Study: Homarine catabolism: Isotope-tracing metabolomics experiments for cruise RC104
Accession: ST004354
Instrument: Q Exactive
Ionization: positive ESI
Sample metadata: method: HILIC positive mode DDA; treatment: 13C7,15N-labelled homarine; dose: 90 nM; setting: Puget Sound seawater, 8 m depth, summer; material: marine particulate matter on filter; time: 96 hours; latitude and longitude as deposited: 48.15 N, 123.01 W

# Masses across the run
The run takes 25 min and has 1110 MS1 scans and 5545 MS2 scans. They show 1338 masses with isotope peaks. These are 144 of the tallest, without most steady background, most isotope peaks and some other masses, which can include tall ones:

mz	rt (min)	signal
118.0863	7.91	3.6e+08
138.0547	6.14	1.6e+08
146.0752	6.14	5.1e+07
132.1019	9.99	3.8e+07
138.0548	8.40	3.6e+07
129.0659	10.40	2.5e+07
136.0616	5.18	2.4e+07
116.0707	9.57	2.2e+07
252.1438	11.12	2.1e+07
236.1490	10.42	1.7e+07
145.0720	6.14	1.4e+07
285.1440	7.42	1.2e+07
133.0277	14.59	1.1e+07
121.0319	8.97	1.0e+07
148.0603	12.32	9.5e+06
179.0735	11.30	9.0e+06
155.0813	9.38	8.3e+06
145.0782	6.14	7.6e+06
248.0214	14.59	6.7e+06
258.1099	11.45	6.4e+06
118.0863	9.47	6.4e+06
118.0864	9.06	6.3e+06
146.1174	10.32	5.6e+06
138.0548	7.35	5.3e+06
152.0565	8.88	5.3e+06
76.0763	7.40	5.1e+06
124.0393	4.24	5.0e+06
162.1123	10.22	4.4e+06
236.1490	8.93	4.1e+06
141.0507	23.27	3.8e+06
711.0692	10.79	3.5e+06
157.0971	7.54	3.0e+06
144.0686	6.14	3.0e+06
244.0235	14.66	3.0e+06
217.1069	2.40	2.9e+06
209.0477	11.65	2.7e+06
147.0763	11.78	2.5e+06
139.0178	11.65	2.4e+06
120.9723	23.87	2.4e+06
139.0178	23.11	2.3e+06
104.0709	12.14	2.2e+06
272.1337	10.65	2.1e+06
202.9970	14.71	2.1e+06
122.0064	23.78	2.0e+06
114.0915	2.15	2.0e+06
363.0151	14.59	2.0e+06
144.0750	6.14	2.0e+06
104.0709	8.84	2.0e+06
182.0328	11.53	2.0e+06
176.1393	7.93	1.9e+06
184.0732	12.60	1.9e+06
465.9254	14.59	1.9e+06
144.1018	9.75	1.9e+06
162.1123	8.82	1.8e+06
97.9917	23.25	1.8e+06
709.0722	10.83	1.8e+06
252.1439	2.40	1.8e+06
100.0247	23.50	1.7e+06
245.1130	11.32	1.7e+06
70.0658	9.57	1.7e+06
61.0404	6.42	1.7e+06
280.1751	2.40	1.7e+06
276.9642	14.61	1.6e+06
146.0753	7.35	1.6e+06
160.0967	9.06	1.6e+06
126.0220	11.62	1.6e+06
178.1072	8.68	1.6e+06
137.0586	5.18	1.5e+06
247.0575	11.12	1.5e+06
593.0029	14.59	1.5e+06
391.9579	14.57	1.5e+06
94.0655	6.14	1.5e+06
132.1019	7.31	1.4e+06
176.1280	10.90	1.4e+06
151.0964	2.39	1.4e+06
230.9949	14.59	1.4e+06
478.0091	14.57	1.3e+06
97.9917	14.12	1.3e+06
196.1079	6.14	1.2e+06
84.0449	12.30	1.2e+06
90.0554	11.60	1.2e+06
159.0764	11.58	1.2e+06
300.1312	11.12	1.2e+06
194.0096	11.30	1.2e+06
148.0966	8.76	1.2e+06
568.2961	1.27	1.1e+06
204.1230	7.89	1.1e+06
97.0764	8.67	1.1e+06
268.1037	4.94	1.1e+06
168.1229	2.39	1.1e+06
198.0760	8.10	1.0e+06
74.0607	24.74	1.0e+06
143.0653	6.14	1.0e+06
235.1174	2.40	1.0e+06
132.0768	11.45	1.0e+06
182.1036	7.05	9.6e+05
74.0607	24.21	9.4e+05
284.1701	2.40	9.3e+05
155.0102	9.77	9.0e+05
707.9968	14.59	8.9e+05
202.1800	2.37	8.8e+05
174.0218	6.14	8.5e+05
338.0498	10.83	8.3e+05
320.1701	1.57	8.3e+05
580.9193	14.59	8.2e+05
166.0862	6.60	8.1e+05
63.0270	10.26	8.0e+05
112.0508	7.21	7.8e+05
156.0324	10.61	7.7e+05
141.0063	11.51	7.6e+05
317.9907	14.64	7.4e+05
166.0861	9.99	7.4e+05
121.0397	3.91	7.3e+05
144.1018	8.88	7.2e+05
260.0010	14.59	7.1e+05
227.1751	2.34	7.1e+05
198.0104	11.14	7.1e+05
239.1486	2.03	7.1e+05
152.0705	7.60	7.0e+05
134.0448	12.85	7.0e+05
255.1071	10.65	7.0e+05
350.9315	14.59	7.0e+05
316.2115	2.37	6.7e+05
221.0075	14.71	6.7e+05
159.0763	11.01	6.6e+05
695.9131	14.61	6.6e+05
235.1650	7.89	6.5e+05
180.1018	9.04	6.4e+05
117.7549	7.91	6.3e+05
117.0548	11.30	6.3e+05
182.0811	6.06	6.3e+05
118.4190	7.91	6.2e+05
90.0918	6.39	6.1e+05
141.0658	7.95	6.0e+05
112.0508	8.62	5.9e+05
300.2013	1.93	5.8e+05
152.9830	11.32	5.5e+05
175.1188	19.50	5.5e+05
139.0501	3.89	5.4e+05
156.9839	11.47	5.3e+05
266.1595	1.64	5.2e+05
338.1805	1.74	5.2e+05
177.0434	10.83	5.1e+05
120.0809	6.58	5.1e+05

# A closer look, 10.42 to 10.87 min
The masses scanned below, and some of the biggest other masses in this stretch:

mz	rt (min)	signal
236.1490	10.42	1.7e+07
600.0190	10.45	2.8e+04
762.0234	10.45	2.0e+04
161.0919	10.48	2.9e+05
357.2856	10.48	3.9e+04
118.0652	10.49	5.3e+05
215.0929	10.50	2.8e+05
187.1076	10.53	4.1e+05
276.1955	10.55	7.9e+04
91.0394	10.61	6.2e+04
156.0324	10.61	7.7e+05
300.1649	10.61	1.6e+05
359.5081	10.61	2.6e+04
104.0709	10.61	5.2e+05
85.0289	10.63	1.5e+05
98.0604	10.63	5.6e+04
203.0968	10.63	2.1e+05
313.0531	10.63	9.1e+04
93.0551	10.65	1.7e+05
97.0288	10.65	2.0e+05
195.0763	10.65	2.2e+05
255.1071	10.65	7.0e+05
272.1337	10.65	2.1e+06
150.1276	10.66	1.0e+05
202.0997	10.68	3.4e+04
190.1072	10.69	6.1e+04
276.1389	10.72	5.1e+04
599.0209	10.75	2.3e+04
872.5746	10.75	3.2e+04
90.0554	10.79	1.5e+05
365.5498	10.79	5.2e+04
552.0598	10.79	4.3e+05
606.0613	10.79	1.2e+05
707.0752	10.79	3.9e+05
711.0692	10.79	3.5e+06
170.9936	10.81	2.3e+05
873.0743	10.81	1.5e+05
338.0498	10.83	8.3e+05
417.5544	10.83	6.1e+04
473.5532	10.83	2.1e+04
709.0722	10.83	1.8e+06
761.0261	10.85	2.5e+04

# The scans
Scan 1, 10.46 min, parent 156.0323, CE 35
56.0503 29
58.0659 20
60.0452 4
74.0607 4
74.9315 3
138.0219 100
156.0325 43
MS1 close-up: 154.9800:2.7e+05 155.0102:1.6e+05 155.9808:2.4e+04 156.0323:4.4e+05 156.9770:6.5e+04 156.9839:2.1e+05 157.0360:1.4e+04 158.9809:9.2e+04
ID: Cysteinolic acid, C3H9NO4S, [M+H]+, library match (level 2). SMILES NC(CO)CS(=O)(=O)O. (Organic acids and derivatives > Organic sulfonic acids and derivatives).
Peak formulas, by exact mass:
- 156.0325 precursor
- 138.0219 C3H8NO3S+
- 74.0607 C3H8NO+
- 60.0452 C2H6NO+
- 58.0659 C3H8N+
- 56.0503 C3H6N+

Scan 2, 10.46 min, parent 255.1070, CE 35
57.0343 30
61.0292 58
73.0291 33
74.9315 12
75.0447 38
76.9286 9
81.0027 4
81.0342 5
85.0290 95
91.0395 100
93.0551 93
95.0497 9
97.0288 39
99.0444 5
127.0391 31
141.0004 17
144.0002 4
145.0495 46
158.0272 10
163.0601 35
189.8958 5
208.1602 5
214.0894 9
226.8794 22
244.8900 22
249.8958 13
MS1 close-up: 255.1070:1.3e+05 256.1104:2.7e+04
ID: Ion C9H19O8+, likely [M+H]+ of C9H18O8; structure open. (p = 1.00). Class: Glycerolipids.
Peak formulas, by exact mass:
- 163.0601 C6H11O5+
- 145.0495 C6H9O4+
- 127.0391 C6H7O3+
- 99.0444 C5H7O2+
- 97.0288 C5H5O2+
- 95.0497 C6H7O+
- 93.0551 C3H9O3+
- 91.0395 C3H7O3+
- 85.0290 C4H5O2+
- 81.0342 C5H5O+
- 75.0447 C3H7O2+
- 73.0291 C3H5O2+
- 61.0292 C2H5O2+
- 57.0343 C3H5O+
Chance of each structure for C9H18O8 [M+H]+:
- 0.45 OCC(O)COC1OC(CO)C(O)C(O)C1O
- 0.29 2-(alpha-galactosyl)glycerol, OCC(CO)OC1OC(CO)C(O)C(O)C1O
- 0.05 OCC(CO)OC1(O)COC(CO)C(O)C1O
- 0.21 not listed

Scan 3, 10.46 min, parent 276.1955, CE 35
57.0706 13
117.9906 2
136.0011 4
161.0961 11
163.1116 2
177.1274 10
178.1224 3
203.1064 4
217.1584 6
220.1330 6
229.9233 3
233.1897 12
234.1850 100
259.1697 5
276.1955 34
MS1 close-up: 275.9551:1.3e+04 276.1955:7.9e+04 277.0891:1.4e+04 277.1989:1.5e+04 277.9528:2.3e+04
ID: Ion formula C17H26NO2+; adduct and structure open. (p = 0.93).
Peak formulas, by exact mass:
- 276.1955 precursor
- 259.1697 C17H23O2+
- 234.1850 C15H24NO+
- 233.1897 C16H25O+
- 220.1330 C13H18NO2+
- 217.1584 C15H21O+
- 203.1064 C13H15O2+
- 177.1274 C12H17O+
- 161.0961 C11H13O+
- 57.0706 C4H9+
Chance of each structure for C17H25NO2 [M+H]+:
- 0.10 CC(C)(C)c1cc(C2CC(=O)N2)cc(C(C)(C)C)c1O (in silico)
- 0.03 3-(3,5-ditert-butyl-2-hydroxyphenyl)prop-2-enamide, CC(C)(C)c1cc(C=CC(N)=O)c(O)c(C(C)(C)C)c1
- 0.87 not listed

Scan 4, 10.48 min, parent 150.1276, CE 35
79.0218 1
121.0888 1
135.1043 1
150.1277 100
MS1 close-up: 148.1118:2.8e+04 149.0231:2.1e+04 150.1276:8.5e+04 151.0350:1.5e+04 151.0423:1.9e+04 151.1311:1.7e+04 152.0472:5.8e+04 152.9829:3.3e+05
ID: Ion formula C10H16N+; adduct and structure open. (p = 0.96).
Peak formulas, by exact mass:
- 150.1277 precursor
- 135.1043 C9H13N+•
- 121.0888 C8H11N+•

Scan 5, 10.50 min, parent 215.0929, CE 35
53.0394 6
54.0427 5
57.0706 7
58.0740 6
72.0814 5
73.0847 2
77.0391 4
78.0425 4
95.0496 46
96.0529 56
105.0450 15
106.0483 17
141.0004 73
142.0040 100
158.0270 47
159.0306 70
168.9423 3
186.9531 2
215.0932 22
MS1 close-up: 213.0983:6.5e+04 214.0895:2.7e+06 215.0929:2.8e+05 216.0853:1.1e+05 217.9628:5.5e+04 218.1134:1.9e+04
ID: Losses from the precursor: C4H8 to 159.0306. Fragments with one fitting formula: 105.0450 C6H5N2+, 95.0496 C6H7O+.

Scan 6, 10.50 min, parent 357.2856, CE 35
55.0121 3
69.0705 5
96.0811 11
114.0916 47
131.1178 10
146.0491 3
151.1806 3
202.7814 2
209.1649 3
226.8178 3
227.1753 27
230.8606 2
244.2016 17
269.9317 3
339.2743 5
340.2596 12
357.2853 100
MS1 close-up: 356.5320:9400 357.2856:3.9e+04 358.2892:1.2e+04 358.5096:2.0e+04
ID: Ion C18H37N4O3+, likely [M+H]+ of C18H36N4O3; structure open. (p = 0.97).
Peak formulas, by exact mass:
- 357.2853 precursor
- 340.2596 C18H34N3O3+
- 244.2016 C12H26N3O2+
- 227.1753 C12H23N2O2+
- 209.1649 C12H21N2O+
- 131.1178 C6H15N2O+
- 114.0916 C6H12NO+
- 96.0811 C6H10N+
- 69.0705 C5H9+
Chance of each structure for C18H36N4O3 [M+H]+:
- 0.21 NCCCCCC(=O)NCCCCCC(=O)NCCCCCC(N)=O (in silico)
- 0.79 not listed

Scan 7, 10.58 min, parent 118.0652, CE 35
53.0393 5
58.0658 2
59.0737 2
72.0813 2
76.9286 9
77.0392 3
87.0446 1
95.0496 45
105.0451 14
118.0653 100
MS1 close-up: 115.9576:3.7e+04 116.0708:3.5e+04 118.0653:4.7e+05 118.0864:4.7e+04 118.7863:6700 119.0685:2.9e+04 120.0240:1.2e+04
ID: Ion formula probably C8H8N+.

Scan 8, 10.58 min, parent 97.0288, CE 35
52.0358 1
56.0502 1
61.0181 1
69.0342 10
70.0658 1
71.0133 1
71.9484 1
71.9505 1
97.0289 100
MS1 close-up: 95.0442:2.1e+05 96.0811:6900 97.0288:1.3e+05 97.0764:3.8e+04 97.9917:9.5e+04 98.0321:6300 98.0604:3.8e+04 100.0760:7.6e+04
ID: Comes out with scan 2, which has this ion among its fragments, so it may be a piece broken off in the ion source. Without that clue: Losses from the precursor: CO to 69.0342. Fragments with one fitting formula: 71.0133 C3H3O2+.

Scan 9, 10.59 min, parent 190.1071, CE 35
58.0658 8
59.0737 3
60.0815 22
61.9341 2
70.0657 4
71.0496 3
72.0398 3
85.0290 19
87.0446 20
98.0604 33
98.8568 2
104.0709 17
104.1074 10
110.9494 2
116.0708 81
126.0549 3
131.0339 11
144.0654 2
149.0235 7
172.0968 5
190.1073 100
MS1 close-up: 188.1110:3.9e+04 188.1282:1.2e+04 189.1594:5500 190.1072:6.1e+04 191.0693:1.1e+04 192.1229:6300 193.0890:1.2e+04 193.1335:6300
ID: Ion formula C8H16NO4+; adduct and structure open. (p = 0.99).
Peak formulas, by exact mass:
- 190.1073 precursor
- 172.0968 C8H14NO3+
- 131.0339 C5H7O4+
- 126.0549 C6H8NO2+
- 116.0708 C5H10NO2+
- 104.1074 C5H14NO+
- 104.0709 C4H10NO2+
- 98.0604 C5H8NO+
- 87.0446 C4H7O2+
- 85.0290 C4H5O2+
- 70.0657 C4H8N+
- 60.0815 C3H10N+
- 58.0658 C3H8N+

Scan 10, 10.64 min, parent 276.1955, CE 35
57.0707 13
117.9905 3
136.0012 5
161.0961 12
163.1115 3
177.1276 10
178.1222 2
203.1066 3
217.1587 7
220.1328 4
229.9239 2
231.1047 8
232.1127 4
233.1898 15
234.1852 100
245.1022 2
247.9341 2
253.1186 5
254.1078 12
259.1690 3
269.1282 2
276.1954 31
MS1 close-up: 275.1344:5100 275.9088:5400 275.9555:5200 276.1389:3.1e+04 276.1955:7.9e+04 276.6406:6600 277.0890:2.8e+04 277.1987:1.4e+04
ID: Ion formula C17H26NO2+; adduct and structure open. (p = 0.93).
Peak formulas, by exact mass:
- 276.1954 precursor
- 234.1852 C15H24NO+
- 233.1898 C16H25O+
- 220.1328 C13H18NO2+
- 217.1587 C15H21O+
- 177.1276 C12H17O+
- 161.0961 C11H13O+
- 57.0707 C4H9+
Chance of each structure for C17H25NO2 [M+H]+:
- 0.10 CC(C)(C)c1cc(C2CC(=O)N2)cc(C(C)(C)C)c1O (in silico)
- 0.03 3-(3,5-ditert-butyl-2-hydroxyphenyl)prop-2-enamide, CC(C)(C)c1cc(C=CC(N)=O)c(O)c(C(C)(C)C)c1
- 0.87 not listed

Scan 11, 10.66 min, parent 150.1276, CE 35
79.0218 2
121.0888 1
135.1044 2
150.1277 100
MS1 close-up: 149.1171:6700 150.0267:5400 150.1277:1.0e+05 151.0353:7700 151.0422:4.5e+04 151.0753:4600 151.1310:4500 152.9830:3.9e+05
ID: Ion formula C10H16N+; adduct and structure open. (p = 0.96).
Peak formulas, by exact mass:
- 150.1277 precursor
- 135.1044 C9H13N+•
- 121.0888 C8H11N+•

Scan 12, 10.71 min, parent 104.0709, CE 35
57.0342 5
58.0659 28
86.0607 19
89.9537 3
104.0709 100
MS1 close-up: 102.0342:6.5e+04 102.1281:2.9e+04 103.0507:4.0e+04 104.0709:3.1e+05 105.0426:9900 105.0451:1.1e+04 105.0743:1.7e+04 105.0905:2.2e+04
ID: Tentatively 3-aminoisobutanoic acid, CC(CN)C(=O)O or a related isomer (C4H9NO2, [M+H]+). (p = 0.58).
Peak formulas, by exact mass:
- 104.0709 precursor
- 86.0607 C4H8NO+
- 58.0659 C3H8N+
- 57.0342 C3H5O+
Chance of each structure for C4H9NO2 [M+H]+:
- 0.35 3-aminoisobutanoic acid, CC(CN)C(=O)O
- 0.65 not listed

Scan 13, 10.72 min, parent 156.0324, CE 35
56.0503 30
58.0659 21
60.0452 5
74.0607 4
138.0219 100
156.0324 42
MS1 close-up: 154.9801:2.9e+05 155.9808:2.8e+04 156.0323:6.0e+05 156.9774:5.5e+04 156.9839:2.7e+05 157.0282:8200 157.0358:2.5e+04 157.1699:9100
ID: Level 2: Cysteinolic acid | C3H9NO4S | [M+H]+ | NC(CO)CS(=O)(=O)O. Compound class: Organic acids and derivatives > Organic sulfonic acids and derivatives.
Peak formulas, by exact mass:
- 156.0324 precursor
- 138.0219 C3H8NO3S+
- 74.0607 C3H8NO+
- 60.0452 C2H6NO+
- 58.0659 C3H8N+
- 56.0503 C3H6N+

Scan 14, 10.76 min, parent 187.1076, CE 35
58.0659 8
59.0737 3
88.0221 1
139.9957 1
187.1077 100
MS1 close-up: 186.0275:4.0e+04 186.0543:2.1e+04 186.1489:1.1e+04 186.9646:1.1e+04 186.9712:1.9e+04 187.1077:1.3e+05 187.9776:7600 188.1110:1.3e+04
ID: Ion C8H15N2O3+, likely [M]+ of C8H15N2O3; structure open. (p = 0.75).
Peak formulas, by exact mass:
- 187.1077 precursor
- 58.0659 C3H8N+
Chance of each structure for C8H15N2O3 [M]+:
- 0.16 C[N+](C)(C)N1C(=O)CCC1C(=O)O (in silico)
- 0.84 not listed

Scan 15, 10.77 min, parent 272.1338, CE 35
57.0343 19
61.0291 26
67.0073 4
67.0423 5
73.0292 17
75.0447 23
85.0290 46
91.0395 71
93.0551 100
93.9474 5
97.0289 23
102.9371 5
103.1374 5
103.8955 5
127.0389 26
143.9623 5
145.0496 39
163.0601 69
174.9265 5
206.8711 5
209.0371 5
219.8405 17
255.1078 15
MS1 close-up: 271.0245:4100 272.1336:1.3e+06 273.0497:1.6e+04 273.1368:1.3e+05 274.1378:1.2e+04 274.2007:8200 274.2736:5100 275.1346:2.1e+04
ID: This mass peaks at the same time as that of scan 2, and together they fit one molecule, C9H18O8, as [M+H]+ there and [M+NH4]+ here. Tentatively 2-(alpha-galactosyl)glycerol, OCC(CO)OC1OC(CO)C(O)C(O)C1O or a related isomer (C9H18O8, [M+NH4]+). (p = 0.61). Class: Glycerolipids.
Peak formulas, by exact mass:
- 255.1078 C9H19O8+
- 163.0601 C6H11O5+
- 145.0496 C6H9O4+
- 127.0389 C6H7O3+
- 97.0289 C5H5O2+
- 93.0551 C3H9O3+
- 91.0395 C3H7O3+
- 85.0290 C4H5O2+
- 75.0447 C3H7O2+
- 73.0292 C3H5O2+
- 61.0291 C2H5O2+
- 57.0343 C3H5O+

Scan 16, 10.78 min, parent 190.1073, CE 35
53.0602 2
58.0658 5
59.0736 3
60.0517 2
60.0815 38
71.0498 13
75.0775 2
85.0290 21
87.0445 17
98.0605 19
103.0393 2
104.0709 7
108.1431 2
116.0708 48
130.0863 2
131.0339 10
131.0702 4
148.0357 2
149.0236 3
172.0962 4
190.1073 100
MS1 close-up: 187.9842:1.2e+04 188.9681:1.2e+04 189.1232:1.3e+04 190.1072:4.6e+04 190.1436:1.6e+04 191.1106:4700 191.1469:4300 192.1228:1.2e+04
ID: Ion formula C8H16NO4+; adduct and structure open. (p = 0.99).
Peak formulas, by exact mass:
- 190.1073 precursor
- 131.0702 C6H11O3+
- 131.0339 C5H7O4+
- 130.0863 C6H12NO2+
- 116.0708 C5H10NO2+
- 104.0709 C4H10NO2+
- 103.0393 C4H7O3+
- 98.0605 C5H8NO+
- 87.0445 C4H7O2+
- 85.0290 C4H5O2+
- 71.0498 C4H7O+
- 60.0815 C3H10N+
- 58.0658 C3H8N+

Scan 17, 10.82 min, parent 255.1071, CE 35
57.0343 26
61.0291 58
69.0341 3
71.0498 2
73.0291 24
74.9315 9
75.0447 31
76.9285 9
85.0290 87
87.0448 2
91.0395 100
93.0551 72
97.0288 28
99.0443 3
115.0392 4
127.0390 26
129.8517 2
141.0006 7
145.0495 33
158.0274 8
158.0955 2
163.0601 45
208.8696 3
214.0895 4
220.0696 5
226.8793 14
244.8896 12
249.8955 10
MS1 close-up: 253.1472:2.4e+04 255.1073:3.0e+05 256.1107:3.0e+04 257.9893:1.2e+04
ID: Elutes with scan 15, and the two masses fit one molecule, C9H18O8, as [M+NH4]+ there and [M+H]+ here. So this ion is probably C9H19O8+.
Peak formulas, by exact mass:
- 163.0601 C6H11O5+
- 145.0495 C6H9O4+
- 127.0390 C6H7O3+
- 97.0288 C5H5O2+
- 93.0551 C3H9O3+
- 91.0395 C3H7O3+
- 85.0290 C4H5O2+
- 75.0447 C3H7O2+
- 73.0291 C3H5O2+
- 61.0291 C2H5O2+
- 57.0343 C3H5O+
Chance of each structure for C9H18O8 [M+H]+:
- 0.45 OCC(O)COC1OC(CO)C(O)C(O)C1O
- 0.29 2-(alpha-galactosyl)glycerol, OCC(CO)OC1OC(CO)C(O)C(O)C1O
- 0.05 OCC(CO)OC1(O)COC(CO)C(O)C1O
- 0.21 not listed

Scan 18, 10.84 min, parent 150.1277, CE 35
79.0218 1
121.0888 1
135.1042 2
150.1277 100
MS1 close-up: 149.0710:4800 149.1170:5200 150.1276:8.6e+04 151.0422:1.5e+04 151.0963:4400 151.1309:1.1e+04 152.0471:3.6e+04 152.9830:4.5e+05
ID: Ion formula C10H16N+; adduct and structure open. (p = 1.00).
Peak formulas, by exact mass:
- 150.1277 precursor
- 135.1042 C9H13N+•
- 121.0888 C8H11N+•

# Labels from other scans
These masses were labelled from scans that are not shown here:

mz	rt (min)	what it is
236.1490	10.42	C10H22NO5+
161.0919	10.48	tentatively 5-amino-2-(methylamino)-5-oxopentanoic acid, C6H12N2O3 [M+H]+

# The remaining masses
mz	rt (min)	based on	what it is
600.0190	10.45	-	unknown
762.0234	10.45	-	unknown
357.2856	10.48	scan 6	probably C18H36N4O3 [M+H]+
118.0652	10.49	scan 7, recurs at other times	tentatively C8H8N+ (perhaps background, or a peak's tail)
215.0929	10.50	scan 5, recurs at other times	unknown (perhaps background, or a peak's tail)
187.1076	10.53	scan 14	probably C8H15N2O3 [M]+
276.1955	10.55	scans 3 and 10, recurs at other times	C17H26NO2+ (perhaps background, or a peak's tail)
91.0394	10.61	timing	probably an in-source fragment of the molecule that gives 272.1337 (tentatively 2-(alpha-galactosyl)glycerol or an isomer)
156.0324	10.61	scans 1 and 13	putatively Cysteinolic acid, C3H9NO4S [M+H]+
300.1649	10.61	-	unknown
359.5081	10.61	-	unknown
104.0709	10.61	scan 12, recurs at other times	tentatively 3-aminoisobutanoic acid or an isomer, C4H9NO2 [M+H]+ (perhaps background, or a peak's tail)
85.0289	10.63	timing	probably an in-source fragment of the molecule that gives 272.1337 (tentatively 2-(alpha-galactosyl)glycerol or an isomer)
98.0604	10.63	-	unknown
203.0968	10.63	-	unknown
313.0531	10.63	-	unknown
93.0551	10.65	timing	probably an in-source fragment of the molecule that gives 272.1337 (tentatively 2-(alpha-galactosyl)glycerol or an isomer)
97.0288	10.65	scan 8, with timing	probably an in-source fragment of the molecule that gives 272.1337 (tentatively 2-(alpha-galactosyl)glycerol or an isomer)
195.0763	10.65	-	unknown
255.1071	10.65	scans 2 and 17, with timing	probably [M+H]+ of the molecule that gives 272.1337 (tentatively 2-(alpha-galactosyl)glycerol or an isomer)
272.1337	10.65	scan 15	tentatively 2-(alpha-galactosyl)glycerol or an isomer, C9H18O8 [M+NH4]+
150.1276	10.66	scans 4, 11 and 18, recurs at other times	C10H16N+ (perhaps background, or a peak's tail)
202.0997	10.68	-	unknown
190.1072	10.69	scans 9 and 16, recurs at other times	C8H16NO4+ (perhaps background, or a peak's tail)
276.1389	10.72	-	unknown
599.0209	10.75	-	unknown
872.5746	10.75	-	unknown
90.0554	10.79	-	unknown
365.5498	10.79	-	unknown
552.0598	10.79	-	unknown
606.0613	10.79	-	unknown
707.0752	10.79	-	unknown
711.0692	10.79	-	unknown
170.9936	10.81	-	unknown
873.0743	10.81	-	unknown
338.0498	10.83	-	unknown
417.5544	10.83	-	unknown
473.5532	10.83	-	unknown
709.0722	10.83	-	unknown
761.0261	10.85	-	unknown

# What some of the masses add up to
- At 10.65 min, 6 masses probably come from one molecule, tentatively 2-(alpha-galactosyl)glycerol or an isomer (C9H18O8): 272.1337 [M+NH4]+, 255.1071 [M+H]+, 85.0289 fragment, 91.0394 fragment, 93.0551 fragment and 97.0288 fragment.